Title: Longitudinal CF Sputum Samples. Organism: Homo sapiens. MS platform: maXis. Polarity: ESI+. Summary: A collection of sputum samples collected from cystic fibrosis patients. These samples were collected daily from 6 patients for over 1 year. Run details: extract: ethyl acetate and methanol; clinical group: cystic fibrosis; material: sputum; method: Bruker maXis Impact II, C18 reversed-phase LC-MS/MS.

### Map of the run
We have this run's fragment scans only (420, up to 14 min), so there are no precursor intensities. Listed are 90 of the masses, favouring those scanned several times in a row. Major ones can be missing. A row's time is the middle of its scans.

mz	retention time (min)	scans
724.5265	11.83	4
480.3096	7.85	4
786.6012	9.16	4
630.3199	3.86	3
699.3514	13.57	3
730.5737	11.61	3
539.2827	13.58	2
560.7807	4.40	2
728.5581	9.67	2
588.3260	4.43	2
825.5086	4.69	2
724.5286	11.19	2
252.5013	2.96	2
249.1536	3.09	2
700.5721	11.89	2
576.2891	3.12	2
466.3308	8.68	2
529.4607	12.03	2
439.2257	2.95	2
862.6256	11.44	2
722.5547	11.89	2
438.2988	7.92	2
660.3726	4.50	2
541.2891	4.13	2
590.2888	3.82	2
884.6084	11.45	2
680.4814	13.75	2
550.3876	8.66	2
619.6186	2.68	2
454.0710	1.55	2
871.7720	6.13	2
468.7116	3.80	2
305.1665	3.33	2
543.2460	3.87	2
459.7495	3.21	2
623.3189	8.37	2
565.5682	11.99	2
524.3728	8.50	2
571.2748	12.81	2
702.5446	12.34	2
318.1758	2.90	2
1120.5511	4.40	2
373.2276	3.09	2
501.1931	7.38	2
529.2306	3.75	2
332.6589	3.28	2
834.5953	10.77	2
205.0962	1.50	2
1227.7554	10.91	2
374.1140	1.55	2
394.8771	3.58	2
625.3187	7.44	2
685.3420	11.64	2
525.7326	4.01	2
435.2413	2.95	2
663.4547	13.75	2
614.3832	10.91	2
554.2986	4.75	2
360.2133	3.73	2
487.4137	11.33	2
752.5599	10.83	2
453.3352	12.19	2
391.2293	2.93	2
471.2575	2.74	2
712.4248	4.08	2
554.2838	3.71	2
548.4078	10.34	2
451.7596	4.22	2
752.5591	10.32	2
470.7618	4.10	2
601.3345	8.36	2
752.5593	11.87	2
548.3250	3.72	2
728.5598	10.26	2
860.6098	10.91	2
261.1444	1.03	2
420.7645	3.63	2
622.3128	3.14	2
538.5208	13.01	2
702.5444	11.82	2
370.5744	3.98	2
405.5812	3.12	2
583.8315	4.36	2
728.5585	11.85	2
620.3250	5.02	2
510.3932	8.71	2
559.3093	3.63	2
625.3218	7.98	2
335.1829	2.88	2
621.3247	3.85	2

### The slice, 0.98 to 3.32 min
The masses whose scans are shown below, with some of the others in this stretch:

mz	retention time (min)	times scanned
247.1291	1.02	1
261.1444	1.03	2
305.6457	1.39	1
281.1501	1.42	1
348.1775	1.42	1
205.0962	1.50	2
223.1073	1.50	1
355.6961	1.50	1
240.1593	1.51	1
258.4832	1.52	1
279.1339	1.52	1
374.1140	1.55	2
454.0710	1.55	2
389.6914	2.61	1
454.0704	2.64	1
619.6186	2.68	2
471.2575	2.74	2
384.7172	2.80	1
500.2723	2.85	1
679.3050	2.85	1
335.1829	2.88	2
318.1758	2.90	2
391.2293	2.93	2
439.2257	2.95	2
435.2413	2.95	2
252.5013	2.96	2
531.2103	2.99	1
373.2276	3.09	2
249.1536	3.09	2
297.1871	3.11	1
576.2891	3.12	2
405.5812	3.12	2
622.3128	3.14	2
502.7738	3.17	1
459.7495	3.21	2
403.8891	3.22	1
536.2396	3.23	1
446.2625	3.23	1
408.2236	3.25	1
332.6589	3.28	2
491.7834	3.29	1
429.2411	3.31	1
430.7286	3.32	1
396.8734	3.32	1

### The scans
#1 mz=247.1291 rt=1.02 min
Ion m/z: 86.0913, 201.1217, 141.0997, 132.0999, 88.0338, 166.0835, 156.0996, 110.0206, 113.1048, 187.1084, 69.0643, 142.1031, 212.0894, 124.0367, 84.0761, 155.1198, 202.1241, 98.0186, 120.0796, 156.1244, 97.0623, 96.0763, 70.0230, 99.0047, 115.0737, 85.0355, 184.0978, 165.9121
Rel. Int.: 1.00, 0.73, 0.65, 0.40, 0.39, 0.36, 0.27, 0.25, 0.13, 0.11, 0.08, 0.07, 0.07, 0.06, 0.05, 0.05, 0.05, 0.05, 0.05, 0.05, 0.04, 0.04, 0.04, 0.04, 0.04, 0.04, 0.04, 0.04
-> Composition C10H19N2O5+; not identified further. A better scan would help confirm this.

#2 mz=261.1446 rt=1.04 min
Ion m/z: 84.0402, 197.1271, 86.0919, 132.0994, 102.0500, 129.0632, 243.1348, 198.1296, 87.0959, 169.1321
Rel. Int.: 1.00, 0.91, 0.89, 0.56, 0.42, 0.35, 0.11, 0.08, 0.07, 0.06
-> Composition C11H21N2O5+; not identified further. A better scan would help confirm this.

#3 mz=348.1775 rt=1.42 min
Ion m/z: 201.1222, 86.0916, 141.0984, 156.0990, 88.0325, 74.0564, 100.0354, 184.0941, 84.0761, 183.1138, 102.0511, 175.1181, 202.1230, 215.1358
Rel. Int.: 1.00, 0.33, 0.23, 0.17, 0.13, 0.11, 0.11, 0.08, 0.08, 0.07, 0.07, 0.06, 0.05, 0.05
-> C14H26N3O7+; most likely C14H25N3O7 as [M+H]+. No structure assigned.

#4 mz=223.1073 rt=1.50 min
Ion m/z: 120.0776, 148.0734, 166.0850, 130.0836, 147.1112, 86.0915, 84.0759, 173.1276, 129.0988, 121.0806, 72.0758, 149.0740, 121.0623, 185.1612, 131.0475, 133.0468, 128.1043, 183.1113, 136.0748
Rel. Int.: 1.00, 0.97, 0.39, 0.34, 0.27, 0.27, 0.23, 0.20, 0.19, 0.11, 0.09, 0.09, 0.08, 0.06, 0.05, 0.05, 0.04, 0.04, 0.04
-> Composition C11H15N2O3+; not identified further. A better scan would help confirm this. Some main peaks are unassigned, so the spectrum may be mixed.

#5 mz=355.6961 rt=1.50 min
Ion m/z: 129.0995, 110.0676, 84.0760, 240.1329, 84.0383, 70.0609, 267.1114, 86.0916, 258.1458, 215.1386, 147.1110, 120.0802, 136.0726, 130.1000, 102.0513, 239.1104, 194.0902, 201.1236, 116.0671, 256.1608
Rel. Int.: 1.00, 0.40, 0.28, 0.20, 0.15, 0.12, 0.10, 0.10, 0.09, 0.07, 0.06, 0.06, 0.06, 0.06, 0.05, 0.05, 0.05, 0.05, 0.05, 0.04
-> By mass alone: 147.1110 C6H15N2O2+. No confident formula. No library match.

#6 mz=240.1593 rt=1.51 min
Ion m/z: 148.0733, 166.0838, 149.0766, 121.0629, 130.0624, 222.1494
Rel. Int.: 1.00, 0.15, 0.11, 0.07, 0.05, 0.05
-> Best ion formula, uncertain: C13H22NO3+. Another ion of the same compound would help confirm this. Some main peaks are unassigned, so the spectrum may be mixed.

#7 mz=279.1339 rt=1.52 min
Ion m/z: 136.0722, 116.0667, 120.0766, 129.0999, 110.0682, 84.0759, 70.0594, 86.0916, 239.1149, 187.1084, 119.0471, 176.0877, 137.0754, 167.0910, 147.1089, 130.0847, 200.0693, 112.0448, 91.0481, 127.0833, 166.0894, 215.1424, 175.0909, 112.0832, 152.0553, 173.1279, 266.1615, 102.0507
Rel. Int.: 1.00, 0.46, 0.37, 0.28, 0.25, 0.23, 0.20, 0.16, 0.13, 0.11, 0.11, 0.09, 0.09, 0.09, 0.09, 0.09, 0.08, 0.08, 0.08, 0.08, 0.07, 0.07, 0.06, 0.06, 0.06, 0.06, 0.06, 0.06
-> C14H19N2O4+; most likely C14H18N2O4 as [M+H]+. No structure assigned.

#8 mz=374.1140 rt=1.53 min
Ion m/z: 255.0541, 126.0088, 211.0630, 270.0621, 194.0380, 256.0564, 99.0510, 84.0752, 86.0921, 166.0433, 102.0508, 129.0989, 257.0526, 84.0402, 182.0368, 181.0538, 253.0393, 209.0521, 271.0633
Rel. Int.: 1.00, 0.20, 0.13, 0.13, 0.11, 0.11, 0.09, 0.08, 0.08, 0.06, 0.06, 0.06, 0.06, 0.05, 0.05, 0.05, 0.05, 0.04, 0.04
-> [M+H]+ of C13H19N5O6S; best candidate, uncertain: CC(N)C(NC(=O)C(=NOC(C)(C)C(=O)O)c1csc(N)n1)C(=O)O. Class: Carboxylic acids and derivatives.
Candidates for C13H19N5O6S [M+H]+, with the chance of each: CC(N)C(NC(=O)C(=NOC(C)(C)C(=O)O)c1csc(N)n1)C(=O)O, p=53%; something else, p=47%
Assigned peaks: 270.0621 C12H8N5O3+; 257.0526 C5H13N4O6S+ loss of C8H7N; 255.0541 C9H11N4O3S+ loss of C4H9NO3; 209.0521 C4H9N4O6+ loss of C9H11NS; 194.0380 C8H8N3OS+ loss of C5H12N2O5; 182.0368 C7H8N3OS+ loss of C6H12N2O5; 181.0538 C7H9N4S+ loss of C6H11NO6; 166.0433 C7H8N3S+

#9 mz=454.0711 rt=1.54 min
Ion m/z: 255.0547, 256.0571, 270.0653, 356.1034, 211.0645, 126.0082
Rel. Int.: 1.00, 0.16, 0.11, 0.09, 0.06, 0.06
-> Best ion formula, uncertain: C13H20N5O9S2+.
Candidates for C13H19N5O9S2 [M+H]+, with the chance of each: SQ 26, CC(NS(=O)(=O)O)C(NC(=O)C(=NOC(C)(C)C(=O)O)c1csc(N)n1)C(=O)O, p=30%; something else, p=70%
Assigned peaks: 356.1034 C13H18N5O5S+ loss of H2O4S; 211.0645 C8H11N4OS+

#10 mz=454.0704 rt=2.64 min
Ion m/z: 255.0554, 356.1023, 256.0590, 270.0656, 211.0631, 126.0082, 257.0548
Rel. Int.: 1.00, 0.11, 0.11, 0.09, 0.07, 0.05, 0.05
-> Best ion formula, uncertain: C13H20N5O9S2+.
Candidates for C13H19N5O9S2 [M+H]+, with the chance of each: SQ 26, CC(NS(=O)(=O)O)C(NC(=O)C(=NOC(C)(C)C(=O)O)c1csc(N)n1)C(=O)O, p=30%; something else, p=70%
Assigned peaks: 356.1023 C13H18N5O5S+ loss of H2O4S; 257.0548 C5H13N4O6S+ loss of C8H7NO3S

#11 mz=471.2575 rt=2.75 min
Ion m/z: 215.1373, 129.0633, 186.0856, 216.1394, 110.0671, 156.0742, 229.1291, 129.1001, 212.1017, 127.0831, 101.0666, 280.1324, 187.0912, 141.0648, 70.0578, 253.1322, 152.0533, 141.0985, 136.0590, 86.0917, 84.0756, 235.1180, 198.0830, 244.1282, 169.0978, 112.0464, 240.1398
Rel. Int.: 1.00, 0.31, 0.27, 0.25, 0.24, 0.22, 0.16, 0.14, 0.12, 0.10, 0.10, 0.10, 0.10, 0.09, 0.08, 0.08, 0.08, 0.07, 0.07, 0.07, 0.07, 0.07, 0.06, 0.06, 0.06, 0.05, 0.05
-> C20H35N6O7+; most likely C20H34N6O7 as [M+H]+. No structure assigned. Class: Polypeptides.
Assigned peaks: 253.1322 C16H17N2O+; 244.1282 C10H18N3O4+; 229.1291 C9H17N4O3+; 215.1373 C10H19N2O3+; 212.1017 C9H14N3O3+; 186.0856 C7H12N3O3+; 141.0648 C6H9N2O2+; 136.0590 C4H10NO4+

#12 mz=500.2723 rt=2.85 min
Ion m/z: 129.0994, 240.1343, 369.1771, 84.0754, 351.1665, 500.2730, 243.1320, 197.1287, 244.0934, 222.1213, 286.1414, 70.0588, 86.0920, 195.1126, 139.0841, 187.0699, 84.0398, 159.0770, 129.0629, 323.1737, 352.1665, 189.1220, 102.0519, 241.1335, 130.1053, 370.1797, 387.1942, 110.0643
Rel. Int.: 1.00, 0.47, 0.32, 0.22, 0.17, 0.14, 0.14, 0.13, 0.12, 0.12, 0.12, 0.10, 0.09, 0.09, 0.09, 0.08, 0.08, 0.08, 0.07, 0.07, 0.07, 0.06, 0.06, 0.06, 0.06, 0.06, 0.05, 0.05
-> Composition C22H38N5O8+; not identified further. A better scan would help confirm this.
Assigned peaks: 500.2730 C22H38N5O8+ precursor; 352.1665 C20H22N3O3+; 323.1737 C20H23N2O2+; 286.1414 C14H22O6+•; 243.1320 C11H19N2O4+; 241.1335 C15H17N2O+; 240.1343 C11H18N3O3+; 222.1213 C11H16N3O2+; 197.1287 C10H17N2O2+; 195.1126 C10H15N2O2+; 189.1220 C8H17N2O3+; 187.0699 C7H11N2O4+

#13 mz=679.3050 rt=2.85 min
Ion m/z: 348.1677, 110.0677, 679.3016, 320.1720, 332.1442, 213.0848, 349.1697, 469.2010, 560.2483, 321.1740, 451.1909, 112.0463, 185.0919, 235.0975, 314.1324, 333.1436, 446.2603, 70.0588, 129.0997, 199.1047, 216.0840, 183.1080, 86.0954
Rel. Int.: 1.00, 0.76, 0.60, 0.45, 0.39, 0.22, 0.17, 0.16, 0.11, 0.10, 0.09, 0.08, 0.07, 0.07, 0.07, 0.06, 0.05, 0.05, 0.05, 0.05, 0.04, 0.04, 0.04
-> Best ion formula, uncertain: C29H43N8O11+.
Candidates for C29H42N8O11 [M+H]+, with the chance of each: CC(C)C(NC(=O)C1CCC(=O)N1)C(=O)NC(Cc1cnc[nH]1)C(=O)N1CCCC1C(=O)NC(CC(=O)O)C(=O)NC(C(=O)O)C(C)O (in silico), p=11%; something else, p=89%
Assigned peaks: 679.3016 C29H43N8O11+ precursor; 235.0975 C14H11N4+; 185.0919 C8H13N2O3+; 86.0954 C5H12N+

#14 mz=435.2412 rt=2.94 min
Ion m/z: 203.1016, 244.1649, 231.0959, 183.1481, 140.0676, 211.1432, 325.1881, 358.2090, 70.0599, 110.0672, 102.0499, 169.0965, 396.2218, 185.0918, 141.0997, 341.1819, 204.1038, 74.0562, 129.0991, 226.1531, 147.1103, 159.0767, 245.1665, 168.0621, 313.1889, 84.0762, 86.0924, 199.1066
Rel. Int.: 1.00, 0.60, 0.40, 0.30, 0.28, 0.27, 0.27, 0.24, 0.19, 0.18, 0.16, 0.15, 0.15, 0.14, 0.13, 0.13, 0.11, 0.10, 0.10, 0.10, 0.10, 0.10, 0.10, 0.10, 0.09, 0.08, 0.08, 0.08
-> Likely magnesium adduct ion: MgC15H38N3O8Na+.

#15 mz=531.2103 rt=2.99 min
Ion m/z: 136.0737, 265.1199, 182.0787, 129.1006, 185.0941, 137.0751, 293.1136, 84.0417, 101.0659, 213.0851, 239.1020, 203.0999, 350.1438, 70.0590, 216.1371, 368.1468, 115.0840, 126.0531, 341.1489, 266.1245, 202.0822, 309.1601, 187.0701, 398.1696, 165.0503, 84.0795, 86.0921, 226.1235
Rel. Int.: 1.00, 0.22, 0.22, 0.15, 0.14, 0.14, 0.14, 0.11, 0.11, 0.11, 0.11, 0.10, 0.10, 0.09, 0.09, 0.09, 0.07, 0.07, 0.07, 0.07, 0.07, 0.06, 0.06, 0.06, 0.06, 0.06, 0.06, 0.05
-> Best ion formula, uncertain: C25H31N4O9+.
Assigned peaks: 398.1696 C21H24N3O5+ loss of C4H7NO4; 368.1468 C21H22NO5+ loss of C4H9N3O4; 350.1438 C14H24NO9+ loss of C11H7N3; 341.1489 C19H21N2O4+ loss of C6H10N2O5; 293.1136 C14H17N2O5+; 239.1020 C11H15N2O4+; 216.1371 C14H18NO+; 213.0851 C9H13N2O4+; 202.0822 C7H12N3O4+; 187.0701 C7H11N2O4+; 165.0503 C4H9N2O5+; 136.0737 C6H8N4+•; 84.0795 C5H10N+

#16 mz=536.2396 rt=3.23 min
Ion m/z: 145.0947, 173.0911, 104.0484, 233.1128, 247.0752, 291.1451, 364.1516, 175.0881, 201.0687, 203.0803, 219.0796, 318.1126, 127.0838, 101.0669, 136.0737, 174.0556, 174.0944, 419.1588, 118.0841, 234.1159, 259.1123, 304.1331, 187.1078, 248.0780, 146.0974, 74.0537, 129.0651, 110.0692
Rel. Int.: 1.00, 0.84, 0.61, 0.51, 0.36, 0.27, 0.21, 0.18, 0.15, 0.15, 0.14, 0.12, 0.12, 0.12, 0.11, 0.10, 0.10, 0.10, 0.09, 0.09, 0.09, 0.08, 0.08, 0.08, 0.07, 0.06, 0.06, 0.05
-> Best ion formula, uncertain: C21H38N5O9S+.
Assigned peaks: 419.1588 C16H27N4O7S+ loss of C5H11NO2; 364.1516 C14H26N3O6S+ loss of C7H12N2O3; 233.1128 C9H17N2O5+; 203.0803 C11H11N2O2+; 187.1078 C8H15N2O3+; 173.0911 C7H13N2O3+; 136.0737 C6H8N4+•; 129.0651 C5H9N2O2+; 104.0484 C7H6N+

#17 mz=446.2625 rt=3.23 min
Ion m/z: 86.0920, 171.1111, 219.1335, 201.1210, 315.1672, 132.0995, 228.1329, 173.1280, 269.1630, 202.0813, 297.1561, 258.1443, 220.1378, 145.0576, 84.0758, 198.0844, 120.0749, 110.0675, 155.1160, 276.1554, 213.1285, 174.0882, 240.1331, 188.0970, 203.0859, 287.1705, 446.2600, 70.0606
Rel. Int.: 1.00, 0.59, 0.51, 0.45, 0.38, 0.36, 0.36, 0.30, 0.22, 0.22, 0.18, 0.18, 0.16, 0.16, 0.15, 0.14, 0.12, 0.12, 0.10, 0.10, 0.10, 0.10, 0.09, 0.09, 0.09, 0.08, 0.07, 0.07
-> Best ion formula, uncertain: C19H36N5O7+.
Assigned peaks: 446.2600 C19H36N5O7+ precursor; 287.1705 C12H23N4O4+ loss of C7H13NO3; 269.1630 C17H21N2O+; 258.1443 C11H20N3O4+ loss of C8H16N2O3; 240.1331 C11H18N3O3+; 228.1329 C10H18N3O3+; 219.1335 C9H19N2O4+; 202.0813 C7H12N3O4+; 173.1280 C8H17N2O2+; 171.1111 C8H15N2O2+

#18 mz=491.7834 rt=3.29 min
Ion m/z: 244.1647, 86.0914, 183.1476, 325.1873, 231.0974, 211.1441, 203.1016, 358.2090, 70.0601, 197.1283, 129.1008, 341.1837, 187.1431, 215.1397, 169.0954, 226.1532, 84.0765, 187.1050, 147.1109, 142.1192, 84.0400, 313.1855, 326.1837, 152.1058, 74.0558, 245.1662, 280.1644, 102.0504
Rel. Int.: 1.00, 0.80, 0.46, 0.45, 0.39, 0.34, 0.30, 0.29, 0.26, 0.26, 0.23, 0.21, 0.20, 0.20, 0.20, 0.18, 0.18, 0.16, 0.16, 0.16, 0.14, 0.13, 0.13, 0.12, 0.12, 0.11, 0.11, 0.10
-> No confident formula. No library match.

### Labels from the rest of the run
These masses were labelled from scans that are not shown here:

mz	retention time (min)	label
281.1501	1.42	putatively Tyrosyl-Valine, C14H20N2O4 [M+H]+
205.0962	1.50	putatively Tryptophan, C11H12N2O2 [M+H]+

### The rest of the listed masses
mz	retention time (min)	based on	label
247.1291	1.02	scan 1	probably C10H19N2O5+
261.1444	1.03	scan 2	probably C11H21N2O5+
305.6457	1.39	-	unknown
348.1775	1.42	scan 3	probably C14H25N3O7 [M+H]+
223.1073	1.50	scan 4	probably C11H15N2O3+ (the spectrum may be mixed)
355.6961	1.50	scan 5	unknown
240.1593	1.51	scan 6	tentatively C13H22NO3+ (the spectrum may be mixed)
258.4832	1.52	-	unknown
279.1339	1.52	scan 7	probably C14H18N2O4 [M+H]+
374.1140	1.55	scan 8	tentatively CC(N)C(NC(=O)C(=NOC(C)(C)C(=O)O)c1csc(N)n1)C(=O)O, C13H19N5O6S [M+H]+
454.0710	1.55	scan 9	tentatively C13H20N5O9S2+
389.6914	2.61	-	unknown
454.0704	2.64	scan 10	tentatively C13H20N5O9S2+
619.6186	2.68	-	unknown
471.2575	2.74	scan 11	probably C20H34N6O7 [M+H]+
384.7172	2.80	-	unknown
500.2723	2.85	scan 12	probably C22H38N5O8+
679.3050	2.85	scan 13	tentatively C29H43N8O11+
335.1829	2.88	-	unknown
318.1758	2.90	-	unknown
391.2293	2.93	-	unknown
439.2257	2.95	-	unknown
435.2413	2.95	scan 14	probably a magnesium adduct ion
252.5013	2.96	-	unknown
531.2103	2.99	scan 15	tentatively C25H31N4O9+
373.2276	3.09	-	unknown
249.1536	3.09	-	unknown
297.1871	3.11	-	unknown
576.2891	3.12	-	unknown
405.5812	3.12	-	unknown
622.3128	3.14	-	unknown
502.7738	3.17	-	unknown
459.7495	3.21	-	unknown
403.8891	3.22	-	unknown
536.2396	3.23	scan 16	tentatively C21H38N5O9S+
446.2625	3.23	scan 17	tentatively C19H36N5O7+
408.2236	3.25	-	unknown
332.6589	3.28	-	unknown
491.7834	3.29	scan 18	unknown
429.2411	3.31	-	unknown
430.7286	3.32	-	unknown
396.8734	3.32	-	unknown